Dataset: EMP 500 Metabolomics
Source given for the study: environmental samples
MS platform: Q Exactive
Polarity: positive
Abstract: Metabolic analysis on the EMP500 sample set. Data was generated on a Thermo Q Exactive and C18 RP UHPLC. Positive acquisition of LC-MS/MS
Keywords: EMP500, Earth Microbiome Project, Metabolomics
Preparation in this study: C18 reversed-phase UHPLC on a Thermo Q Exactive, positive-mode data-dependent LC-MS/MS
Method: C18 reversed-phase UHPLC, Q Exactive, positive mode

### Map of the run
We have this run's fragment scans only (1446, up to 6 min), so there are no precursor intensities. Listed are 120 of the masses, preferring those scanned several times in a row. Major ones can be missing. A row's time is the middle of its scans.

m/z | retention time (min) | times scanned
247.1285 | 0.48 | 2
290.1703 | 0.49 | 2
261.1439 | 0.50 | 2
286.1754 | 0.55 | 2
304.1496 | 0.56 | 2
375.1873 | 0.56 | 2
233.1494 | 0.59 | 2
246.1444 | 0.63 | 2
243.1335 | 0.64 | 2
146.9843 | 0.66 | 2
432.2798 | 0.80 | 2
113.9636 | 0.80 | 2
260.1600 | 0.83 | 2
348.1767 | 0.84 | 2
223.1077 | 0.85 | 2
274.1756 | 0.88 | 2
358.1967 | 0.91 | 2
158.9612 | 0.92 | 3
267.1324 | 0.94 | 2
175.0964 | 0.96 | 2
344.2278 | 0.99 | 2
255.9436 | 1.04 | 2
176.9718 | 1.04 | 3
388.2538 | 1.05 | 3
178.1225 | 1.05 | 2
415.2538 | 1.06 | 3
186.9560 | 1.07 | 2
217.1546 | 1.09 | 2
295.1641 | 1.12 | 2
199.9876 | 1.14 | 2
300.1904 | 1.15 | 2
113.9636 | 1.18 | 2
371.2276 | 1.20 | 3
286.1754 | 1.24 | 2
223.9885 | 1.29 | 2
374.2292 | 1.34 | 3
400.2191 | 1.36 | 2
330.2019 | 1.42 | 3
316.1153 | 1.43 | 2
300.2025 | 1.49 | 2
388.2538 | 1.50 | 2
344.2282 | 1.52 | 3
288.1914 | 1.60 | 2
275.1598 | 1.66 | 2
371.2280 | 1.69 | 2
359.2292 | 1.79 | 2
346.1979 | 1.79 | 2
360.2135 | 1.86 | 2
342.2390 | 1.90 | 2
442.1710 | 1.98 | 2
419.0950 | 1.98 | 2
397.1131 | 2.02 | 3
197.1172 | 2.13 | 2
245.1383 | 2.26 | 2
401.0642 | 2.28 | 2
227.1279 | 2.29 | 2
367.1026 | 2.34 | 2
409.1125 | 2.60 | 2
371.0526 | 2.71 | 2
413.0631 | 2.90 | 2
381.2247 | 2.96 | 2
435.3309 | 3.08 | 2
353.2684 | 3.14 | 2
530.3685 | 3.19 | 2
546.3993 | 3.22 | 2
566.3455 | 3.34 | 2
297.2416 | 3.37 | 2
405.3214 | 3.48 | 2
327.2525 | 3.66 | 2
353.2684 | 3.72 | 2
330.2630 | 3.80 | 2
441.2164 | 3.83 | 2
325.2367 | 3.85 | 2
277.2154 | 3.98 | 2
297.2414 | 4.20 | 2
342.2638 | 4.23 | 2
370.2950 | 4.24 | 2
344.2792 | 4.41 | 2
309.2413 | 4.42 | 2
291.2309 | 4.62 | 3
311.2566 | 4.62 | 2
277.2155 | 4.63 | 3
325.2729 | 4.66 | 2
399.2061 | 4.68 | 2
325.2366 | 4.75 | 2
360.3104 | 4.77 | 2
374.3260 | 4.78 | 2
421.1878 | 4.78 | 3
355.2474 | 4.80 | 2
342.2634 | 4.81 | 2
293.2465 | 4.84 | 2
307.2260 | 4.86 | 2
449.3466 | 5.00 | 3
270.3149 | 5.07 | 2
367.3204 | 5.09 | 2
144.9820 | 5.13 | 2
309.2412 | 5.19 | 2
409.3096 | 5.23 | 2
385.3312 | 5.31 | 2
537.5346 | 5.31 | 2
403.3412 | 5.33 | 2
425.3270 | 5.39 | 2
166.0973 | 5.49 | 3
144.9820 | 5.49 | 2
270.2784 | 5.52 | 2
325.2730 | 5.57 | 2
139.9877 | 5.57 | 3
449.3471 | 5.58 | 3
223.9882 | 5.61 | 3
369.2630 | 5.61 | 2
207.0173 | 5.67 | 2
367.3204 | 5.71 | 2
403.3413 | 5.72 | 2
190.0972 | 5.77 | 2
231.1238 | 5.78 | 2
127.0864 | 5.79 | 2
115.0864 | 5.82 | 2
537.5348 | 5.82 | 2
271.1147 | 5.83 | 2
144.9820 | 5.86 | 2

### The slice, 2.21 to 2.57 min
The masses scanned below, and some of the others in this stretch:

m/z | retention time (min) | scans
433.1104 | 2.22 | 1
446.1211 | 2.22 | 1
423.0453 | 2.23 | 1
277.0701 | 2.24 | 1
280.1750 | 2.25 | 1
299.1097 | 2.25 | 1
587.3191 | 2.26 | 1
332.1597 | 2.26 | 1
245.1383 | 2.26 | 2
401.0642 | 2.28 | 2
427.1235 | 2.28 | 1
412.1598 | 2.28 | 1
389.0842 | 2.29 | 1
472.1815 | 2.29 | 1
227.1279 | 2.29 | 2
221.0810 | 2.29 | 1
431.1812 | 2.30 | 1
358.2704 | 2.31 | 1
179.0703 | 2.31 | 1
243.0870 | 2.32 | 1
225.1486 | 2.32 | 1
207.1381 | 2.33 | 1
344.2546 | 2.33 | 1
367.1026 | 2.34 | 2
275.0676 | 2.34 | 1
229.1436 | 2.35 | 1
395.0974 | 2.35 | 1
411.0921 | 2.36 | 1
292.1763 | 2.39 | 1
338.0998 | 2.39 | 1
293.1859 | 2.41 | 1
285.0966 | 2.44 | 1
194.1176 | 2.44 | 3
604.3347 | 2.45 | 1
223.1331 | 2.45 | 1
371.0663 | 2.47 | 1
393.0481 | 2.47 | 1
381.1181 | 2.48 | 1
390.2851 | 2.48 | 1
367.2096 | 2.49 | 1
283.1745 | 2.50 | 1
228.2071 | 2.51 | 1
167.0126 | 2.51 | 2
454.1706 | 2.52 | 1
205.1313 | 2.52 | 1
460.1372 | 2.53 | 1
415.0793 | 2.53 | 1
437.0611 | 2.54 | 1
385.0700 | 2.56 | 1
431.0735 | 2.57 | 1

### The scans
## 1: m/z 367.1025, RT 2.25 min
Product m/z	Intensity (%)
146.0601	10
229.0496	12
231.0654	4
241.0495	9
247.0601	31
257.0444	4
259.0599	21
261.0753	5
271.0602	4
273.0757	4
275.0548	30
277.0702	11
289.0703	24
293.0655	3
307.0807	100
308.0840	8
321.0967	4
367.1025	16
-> Likely formula C17H18O9 ([M+H]+, ion C17H19O9+).
Annotated peaks:
  367.1025 = C17H19O9+ precursor
  321.0967 = C16H17O7+ loss of CH2O2
  307.0807 = C15H15O7+ loss of C2H4O2
  289.0703 = C15H13O6+ loss of C2H6O3
  277.0702 = C14H13O6+ loss of C3H6O3
  275.0548 = C14H11O6+ loss of C3H8O3
  261.0753 = C14H13O5+
  259.0599 = C14H11O5+
  257.0444 = C14H9O5+
  247.0601 = C13H11O5+
  241.0495 = C14H9O4+
  231.0654 = C13H11O4+
  229.0496 = C13H9O4+

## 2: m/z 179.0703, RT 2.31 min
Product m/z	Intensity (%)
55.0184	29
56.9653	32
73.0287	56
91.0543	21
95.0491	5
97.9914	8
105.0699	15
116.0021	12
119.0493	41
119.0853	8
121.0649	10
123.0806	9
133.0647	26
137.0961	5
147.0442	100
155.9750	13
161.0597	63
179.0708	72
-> Ion formula C10H11O3+; adduct and structure open.
Annotated peaks:
  179.0708 = C10H11O3+ precursor
  161.0597 = C10H9O2+ loss of H2O
  147.0442 = C9H7O2+ loss of CH4O
  133.0647 = C9H9O+ loss of CH2O2
  123.0806 = C8H11O+ loss of C2O2
  121.0649 = C8H9O+ loss of C2H2O2
  119.0493 = C8H7O+ loss of C2H4O2
  105.0699 = C8H9+ loss of C2H2O3
  95.0491 = C6H7O+ loss of C4H4O2
  91.0543 = C7H7+ loss of C3H4O3
  73.0287 = C3H5O2+
  55.0184 = C3H3O+

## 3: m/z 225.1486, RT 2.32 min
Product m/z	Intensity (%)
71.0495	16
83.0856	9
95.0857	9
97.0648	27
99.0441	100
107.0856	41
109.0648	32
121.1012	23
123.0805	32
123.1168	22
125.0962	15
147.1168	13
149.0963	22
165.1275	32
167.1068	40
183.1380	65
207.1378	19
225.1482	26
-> Ion formula C13H21O3+; adduct and structure open.
Annotated peaks:
  225.1482 = C13H21O3+ precursor
  207.1378 = C13H19O2+ loss of H2O
  183.1380 = C11H19O2+ loss of C2H2O
  167.1068 = C10H15O2+ loss of C3H6O
  165.1275 = C11H17O+ loss of C2H4O2
  149.0963 = C10H13O+ loss of C3H8O2
  147.1168 = C11H15+ loss of C2H6O3
  125.0962 = C8H13O+
  123.1168 = C9H15+
  123.0805 = C8H11O+
  121.1012 = C9H13+
  109.0648 = C7H9O+
  107.0856 = C8H11+
  99.0441 = C5H7O2+
  97.0648 = C6H9O+
  95.0857 = C7H11+
  83.0856 = C6H11+
  71.0495 = C4H7O+

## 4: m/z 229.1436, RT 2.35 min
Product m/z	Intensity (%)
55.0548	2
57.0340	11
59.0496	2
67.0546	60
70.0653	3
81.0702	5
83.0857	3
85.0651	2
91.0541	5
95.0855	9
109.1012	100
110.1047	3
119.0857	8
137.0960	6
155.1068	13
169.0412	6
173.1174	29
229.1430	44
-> Likely formula C12H20O4 ([M+H]+, ion C12H21O4+).
Annotated peaks:
  229.1430 = C12H21O4+ precursor
  173.1174 = C9H17O3+ loss of C3H4O
  155.1068 = C9H15O2+ loss of C3H6O2
  137.0960 = C9H13O+ loss of C3H8O3
  119.0857 = C9H11+
  109.1012 = C8H13+
  95.0855 = C7H11+
  91.0541 = C7H7+
  81.0702 = C6H9+
  67.0546 = C5H7+
  57.0340 = C3H5O+

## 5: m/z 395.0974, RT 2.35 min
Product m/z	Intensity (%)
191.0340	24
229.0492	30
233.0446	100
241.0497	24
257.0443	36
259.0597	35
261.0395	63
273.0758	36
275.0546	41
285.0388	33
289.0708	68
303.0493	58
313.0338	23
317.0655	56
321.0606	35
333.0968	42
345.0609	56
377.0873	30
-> Likely formula C18H18O10 ([M+H]+, ion C18H19O10+).
Annotated peaks:
  377.0873 = C18H17O9+ loss of H2O
  345.0609 = C17H13O8+
  333.0968 = C17H17O7+ loss of CH2O3
  321.0606 = C15H13O8+ loss of C3H6O2
  317.0655 = C16H13O7+ loss of C2H6O3
  313.0338 = C16H9O7+
  303.0493 = C15H11O7+ loss of C3H8O3
  289.0708 = C15H13O6+
  285.0388 = C15H9O6+
  275.0546 = C14H11O6+
  273.0758 = C15H13O5+
  261.0395 = C13H9O6+
  259.0597 = C14H11O5+
  257.0443 = C14H9O5+
  241.0497 = C14H9O4+
  233.0446 = C12H9O5+
  229.0492 = C13H9O4+
  191.0340 = C10H7O4+

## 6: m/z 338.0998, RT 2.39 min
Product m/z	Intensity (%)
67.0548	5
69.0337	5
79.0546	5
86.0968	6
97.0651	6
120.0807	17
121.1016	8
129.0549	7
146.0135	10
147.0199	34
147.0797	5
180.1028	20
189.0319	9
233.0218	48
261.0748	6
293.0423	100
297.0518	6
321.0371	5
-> Mass differences fit C2H7N to 293.0423. Low-mass fragments fit 129.0549 C6H9O3+, 121.1016 C9H13+, 120.0807 C8H10N+, 97.0651 C6H9O+, 86.0968 C5H12N+, 79.0546 C6H7+, 69.0337 C4H5O+, 67.0548 C5H7+. No confident formula. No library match.

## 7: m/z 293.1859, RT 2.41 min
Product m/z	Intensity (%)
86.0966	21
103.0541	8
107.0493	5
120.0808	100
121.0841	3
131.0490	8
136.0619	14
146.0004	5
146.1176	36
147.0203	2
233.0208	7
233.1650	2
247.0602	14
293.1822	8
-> Likely formula C16H24N2O3 ([M+H]+, ion C16H25N2O3+). Class: Carboxylic acids and derivatives.
Annotated peaks:
  146.1176 = C7H16NO2+
  131.0490 = C9H7O+
  120.0808 = C8H10N+
  107.0493 = C7H7O+
  103.0541 = C8H7+
  86.0966 = C5H12N+
Possible structures for C16H24N2O3 [M+H]+ (probability):
  COC(=O)C(CC(C)C)NC(=O)C(N)Cc1ccccc1 (0.46)
  COC(=O)C(Cc1ccccc1)NC(=O)C(N)CC(C)C (0.07)
  CCC(C)C(NC(=O)C(N)Cc1ccccc1)C(=O)OC (in silico) (0.03)
  other (0.44)

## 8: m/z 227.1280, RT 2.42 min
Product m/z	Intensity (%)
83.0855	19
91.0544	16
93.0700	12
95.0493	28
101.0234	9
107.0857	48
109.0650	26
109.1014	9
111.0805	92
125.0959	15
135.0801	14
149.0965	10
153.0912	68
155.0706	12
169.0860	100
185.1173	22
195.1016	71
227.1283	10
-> Ion formula C12H19O4+; adduct and structure open. Class: Keto acids and derivatives.
Annotated peaks:
  227.1283 = C12H19O4+ precursor
  195.1016 = C11H15O3+ loss of CH4O
  185.1173 = C10H17O3+ loss of C2H2O
  169.0860 = C9H13O3+ loss of C3H6O
  155.0706 = C8H11O3+ loss of C4H8O
  153.0912 = C9H13O2+ loss of C3H6O2
  149.0965 = C10H13O+ loss of C2H6O3
  135.0801 = C9H11O+ loss of C3H8O3
  125.0959 = C8H13O+
  111.0805 = C7H11O+
  109.1014 = C8H13+
  109.0650 = C7H9O+
  107.0857 = C8H11+
  101.0234 = C4H5O3+
  95.0493 = C6H7O+
  93.0700 = C7H9+
  91.0544 = C7H7+
  83.0855 = C6H11+

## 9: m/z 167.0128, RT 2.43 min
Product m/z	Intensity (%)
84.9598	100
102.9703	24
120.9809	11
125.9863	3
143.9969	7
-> Reads as inorganic or metal-containing ion.

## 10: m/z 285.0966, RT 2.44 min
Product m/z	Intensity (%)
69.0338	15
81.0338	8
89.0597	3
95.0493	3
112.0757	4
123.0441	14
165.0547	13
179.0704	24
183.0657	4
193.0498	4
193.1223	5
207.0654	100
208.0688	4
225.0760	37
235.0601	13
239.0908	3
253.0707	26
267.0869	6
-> Likely formula C13H16O7 ([M+H]+, ion C13H17O7+).
Annotated peaks:
  267.0869 = C13H15O6+ loss of H2O
  253.0707 = C12H13O6+ loss of CH4O
  235.0601 = C12H11O5+
  225.0760 = C11H13O5+ loss of C2H4O2
  207.0654 = C11H11O4+ loss of C2H6O3
  193.0498 = C10H9O4+ loss of C3H8O3
  183.0657 = C9H11O4+
  179.0704 = C10H11O3+
  165.0547 = C9H9O3+
  123.0441 = C7H7O2+
  81.0338 = C5H5O+
  69.0338 = C4H5O+

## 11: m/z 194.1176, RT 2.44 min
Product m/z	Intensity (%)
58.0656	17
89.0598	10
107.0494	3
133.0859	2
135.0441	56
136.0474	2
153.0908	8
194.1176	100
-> [M]+ of C11H16NO2; best candidate, uncertain: (4-carboxyphenyl)methyl-trimethylazanium, C[N+](C)(C)Cc1ccc(C(=O)O)cc1.
Annotated peaks:
  194.1176 = C11H16NO2+ precursor
  153.0908 = C9H13O2+ loss of C2H3N
  135.0441 = C8H7O2+ loss of C3H9N
  107.0494 = C7H7O+ loss of C4H9NO
  58.0656 = C3H8N+
Possible structures for C11H16NO2 [M]+ (probability):
  (4-carboxyphenyl)methyl-trimethylazanium, C[N+](C)(C)Cc1ccc(C(=O)O)cc1 (0.55)
  (3-carboxyphenyl)methyl-trimethylazanium, C[N+](C)(C)Cc1cccc(C(=O)O)c1 (0.06)
  other (0.39)

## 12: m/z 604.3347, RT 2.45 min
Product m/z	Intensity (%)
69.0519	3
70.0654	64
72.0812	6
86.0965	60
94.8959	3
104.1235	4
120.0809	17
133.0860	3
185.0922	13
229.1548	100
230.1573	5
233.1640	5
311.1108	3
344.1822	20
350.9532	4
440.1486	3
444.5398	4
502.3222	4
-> Likely formula C30H45N5O8 ([M+H]+, ion C30H46N5O8+). Class: Polypeptides.
Annotated peaks:
  344.1822 = C15H26N3O6+
  233.1640 = C14H21N2O+
  229.1548 = C11H21N2O3+
  185.0922 = C8H13N2O3+
  120.0809 = C8H10N+
  86.0965 = C5H12N+
  72.0812 = C4H10N+
  70.0654 = C4H8N+

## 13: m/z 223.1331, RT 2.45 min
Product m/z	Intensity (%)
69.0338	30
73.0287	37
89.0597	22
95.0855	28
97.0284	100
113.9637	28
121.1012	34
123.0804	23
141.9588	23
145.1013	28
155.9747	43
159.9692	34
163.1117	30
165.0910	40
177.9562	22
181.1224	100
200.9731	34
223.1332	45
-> Mass differences fit C2H2O to 181.1224, C2H4O2 to 163.1117. Low-mass fragments fit 145.1013 C11H13+, 121.1012 C9H13+, 95.0855 C7H11+, 89.0597 C4H9O2+, 73.0287 C3H5O2+, 69.0338 C4H5O+. No confident formula. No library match.

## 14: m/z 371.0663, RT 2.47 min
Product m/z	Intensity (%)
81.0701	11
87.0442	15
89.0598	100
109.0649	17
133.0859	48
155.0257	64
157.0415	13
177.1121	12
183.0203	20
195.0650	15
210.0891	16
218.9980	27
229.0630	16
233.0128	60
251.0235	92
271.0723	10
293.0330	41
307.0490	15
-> Low-mass fragments fit 109.0649 C7H9O+, 89.0598 C4H9O2+, 87.0442 C4H7O2+, 81.0701 C6H9+. Tentative formulas, best first: C13H17N4O5P2+ 0.10. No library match.

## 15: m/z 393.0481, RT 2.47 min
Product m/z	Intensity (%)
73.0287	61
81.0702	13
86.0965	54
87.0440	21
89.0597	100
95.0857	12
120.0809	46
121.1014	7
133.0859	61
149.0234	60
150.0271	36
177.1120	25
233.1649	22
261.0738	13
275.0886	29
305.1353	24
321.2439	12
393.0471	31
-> Low-mass fragments fit 121.1014 C9H13+, 120.0809 C8H10N+, 95.0857 C7H11+, 89.0597 C4H9O2+, 87.0440 C4H7O2+, 86.0965 C5H12N+, 81.0702 C6H9+, 73.0287 C3H5O2+. No confident formula. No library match.

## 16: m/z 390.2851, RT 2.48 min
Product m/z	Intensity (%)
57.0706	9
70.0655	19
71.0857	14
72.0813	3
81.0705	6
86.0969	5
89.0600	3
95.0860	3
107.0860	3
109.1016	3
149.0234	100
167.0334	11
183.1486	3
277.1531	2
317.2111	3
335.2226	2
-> Low-mass fragments fit 86.0969 C5H12N+, 81.0705 C6H9+, 71.0857 C5H11+, 70.0655 C4H8N+, 57.0706 C4H9+. No confident formula. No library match.

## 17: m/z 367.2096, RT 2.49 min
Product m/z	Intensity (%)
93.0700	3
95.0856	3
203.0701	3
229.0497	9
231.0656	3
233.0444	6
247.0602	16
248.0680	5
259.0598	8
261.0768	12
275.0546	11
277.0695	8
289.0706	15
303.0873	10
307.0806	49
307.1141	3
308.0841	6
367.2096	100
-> Ion formula probably C20H31O6+. The call may need more than this one scan.

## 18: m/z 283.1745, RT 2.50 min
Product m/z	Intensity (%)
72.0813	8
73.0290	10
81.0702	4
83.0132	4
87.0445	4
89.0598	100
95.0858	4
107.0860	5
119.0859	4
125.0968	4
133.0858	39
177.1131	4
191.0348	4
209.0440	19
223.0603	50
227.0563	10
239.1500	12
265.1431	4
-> [M+H]+ of C12H26O7; best candidate, uncertain: Hexaethylene glycol, OCCOCCOCCOCCOCCOCCO. Class: Organooxygen compounds.
Annotated peaks:
  239.1500 = C10H23O6+ loss of C2H4O
  133.0858 = C6H13O3+
  107.0860 = C8H11+
  89.0598 = C4H9O2+
  87.0445 = C4H7O2+
  83.0132 = C4H3O2+
  73.0290 = C3H5O2+
Possible structures for C12H26O7 [M+H]+ (probability):
  Hexaethylene glycol, OCCOCCOCCOCCOCCOCCO (0.58)
  other (0.42)

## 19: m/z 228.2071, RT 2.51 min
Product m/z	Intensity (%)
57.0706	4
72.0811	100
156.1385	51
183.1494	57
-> Ion formula C12H26N3O+; adduct and structure open.
Annotated peaks:
  183.1494 = C10H19N2O+ loss of C2H7N
  156.1385 = C9H18NO+ loss of C3H8N2
  72.0811 = C4H10N+

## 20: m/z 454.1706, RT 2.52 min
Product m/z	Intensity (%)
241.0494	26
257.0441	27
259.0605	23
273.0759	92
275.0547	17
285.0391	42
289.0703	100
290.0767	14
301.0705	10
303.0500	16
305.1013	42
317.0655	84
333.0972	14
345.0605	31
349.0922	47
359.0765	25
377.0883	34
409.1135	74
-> Likely formula C21H24O10 ([M+NH4]+, ion C21H28NO10+).
Annotated peaks:
  409.1135 = C19H21O10+ loss of C2H7N
  377.0883 = C18H17O9+
  359.0765 = C18H15O8+
  349.0922 = C17H17O8+
  333.0972 = C17H17O7+
  305.1013 = C16H17O6+
  289.0703 = C15H13O6+
  275.0547 = C14H11O6+
  273.0759 = C15H13O5+
  259.0605 = C14H11O5+
  241.0494 = C14H9O4+

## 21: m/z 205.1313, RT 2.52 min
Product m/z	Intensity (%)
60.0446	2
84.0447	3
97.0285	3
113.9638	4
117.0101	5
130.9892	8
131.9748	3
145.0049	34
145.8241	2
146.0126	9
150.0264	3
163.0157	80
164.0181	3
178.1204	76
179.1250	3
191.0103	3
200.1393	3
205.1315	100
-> Ion formula C10H18N2NaO+; adduct and structure open. A better scan would help confirm this.

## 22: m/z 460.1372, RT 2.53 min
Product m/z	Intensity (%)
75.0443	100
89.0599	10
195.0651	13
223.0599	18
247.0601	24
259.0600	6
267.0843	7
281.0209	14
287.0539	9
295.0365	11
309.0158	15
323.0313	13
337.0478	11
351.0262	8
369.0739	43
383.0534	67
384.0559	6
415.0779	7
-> Mass differences fit C3H9NO2 to 369.0739. Low-mass fragments fit 89.0599 C4H9O2+, 75.0443 C3H7O2+. Tentative formulas, best first: C18H26N3O9S+ 0.23. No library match.

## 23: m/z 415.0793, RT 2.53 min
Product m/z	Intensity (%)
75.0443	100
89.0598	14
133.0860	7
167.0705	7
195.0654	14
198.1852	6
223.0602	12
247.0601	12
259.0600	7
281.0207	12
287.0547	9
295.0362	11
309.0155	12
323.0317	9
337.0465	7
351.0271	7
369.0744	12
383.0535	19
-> Mass differences fit CH4O to 383.0535, CH2O2 to 369.0744. Tentative formulas, best first: C16H19N2O9S+ 0.67. The first would be C16H18N2O9S as [M+H]+. If C16H19N2O9S+: fragments: 383.0535 C15H15N2O8S+, 369.0744 C15H17N2O7S+, 351.0271 C14H11N2O7S+, 323.0317 C13H11N2O6S+, 223.0602 C11H11O5+, 195.0654 C10H11O4+, 167.0705 C9H11O3+, 133.0860 C6H13O3+, 89.0598 C4H9O2+, 75.0443 C3H7O2+. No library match.

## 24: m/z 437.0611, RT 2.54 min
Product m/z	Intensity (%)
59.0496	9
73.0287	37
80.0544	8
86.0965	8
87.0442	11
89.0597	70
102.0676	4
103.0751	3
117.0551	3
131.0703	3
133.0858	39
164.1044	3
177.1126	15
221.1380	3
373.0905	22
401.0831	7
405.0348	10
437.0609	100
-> Mass differences fit CH4O to 405.0348. Low-mass fragments fit 89.0597 C4H9O2+, 87.0442 C4H7O2+, 86.0965 C5H12N+, 73.0287 C3H5O2+, 59.0496 C3H7O+. No confident formula. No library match.

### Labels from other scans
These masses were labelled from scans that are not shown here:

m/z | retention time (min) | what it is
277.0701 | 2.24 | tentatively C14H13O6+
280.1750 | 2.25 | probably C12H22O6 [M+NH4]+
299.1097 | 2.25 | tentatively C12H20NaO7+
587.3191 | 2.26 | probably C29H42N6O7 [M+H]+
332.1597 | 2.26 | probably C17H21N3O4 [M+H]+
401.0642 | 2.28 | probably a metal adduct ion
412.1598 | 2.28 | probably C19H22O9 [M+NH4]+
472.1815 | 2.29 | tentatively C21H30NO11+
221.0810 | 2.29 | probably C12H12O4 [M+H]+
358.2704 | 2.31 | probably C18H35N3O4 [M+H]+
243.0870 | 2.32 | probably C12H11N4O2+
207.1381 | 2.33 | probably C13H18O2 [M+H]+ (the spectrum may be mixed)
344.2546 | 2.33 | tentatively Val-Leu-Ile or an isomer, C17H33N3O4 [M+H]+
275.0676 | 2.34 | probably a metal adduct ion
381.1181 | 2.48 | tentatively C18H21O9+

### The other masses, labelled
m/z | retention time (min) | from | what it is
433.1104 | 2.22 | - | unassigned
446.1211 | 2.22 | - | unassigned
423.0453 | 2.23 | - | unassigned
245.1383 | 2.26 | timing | probably [M+H-H2O]+ of the molecule that gives 280.1750 (C12H22O6)
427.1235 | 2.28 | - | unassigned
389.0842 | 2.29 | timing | probably [M+Na]+ of the molecule that gives 367.1026 (C17H18O9)
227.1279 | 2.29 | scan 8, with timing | probably [M+H-2H2O]+ of the molecule that gives 280.1750 (C12H22O6)
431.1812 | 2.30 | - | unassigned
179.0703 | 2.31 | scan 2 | C10H11O3+
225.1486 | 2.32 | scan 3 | C13H21O3+
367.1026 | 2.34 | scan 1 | probably C17H18O9 [M+H]+
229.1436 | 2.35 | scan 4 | probably C12H20O4 [M+H]+
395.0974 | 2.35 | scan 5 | probably C18H18O10 [M+H]+
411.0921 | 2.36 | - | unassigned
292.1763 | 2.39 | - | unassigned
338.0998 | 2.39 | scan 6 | unassigned
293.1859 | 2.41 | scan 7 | probably C16H24N2O3 [M+H]+
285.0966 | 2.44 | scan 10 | probably C13H16O7 [M+H]+
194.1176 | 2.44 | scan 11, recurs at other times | tentatively (4-carboxyphenyl)methyl-trimethylazanium, C11H16NO2 [M]+, usually a lab contaminant (perhaps background, or a peak's tail)
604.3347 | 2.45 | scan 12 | probably C30H45N5O8 [M+H]+
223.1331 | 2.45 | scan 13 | unassigned
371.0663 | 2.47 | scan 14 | unassigned
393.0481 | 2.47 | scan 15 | unassigned
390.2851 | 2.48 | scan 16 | unassigned
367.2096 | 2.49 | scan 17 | tentatively C20H31O6+
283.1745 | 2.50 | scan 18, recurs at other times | tentatively Hexaethylene glycol, C12H26O7 [M+H]+, usually a lab contaminant (perhaps background, or a peak's tail)
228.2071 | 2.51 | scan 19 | C12H26N3O+
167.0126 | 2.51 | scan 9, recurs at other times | probably an inorganic or metal-containing ion (perhaps background, or a peak's tail)
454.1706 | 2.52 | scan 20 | probably C21H24O10 [M+NH4]+
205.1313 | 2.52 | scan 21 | probably C10H18N2NaO+
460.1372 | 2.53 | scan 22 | unassigned
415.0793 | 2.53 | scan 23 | unassigned
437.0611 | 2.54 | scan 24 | unassigned
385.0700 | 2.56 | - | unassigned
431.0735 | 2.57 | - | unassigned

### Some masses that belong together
- At 2.25 min, 3 masses probably come from one molecule, C12H22O6: 280.1750 [M+NH4]+, 245.1383 [M+H-H2O]+ and 227.1279 [M+H-2H2O]+.
- At 2.34 min, 2 masses probably come from one molecule, C17H18O9: 367.1026 [M+H]+ and 389.0842 [M+Na]+.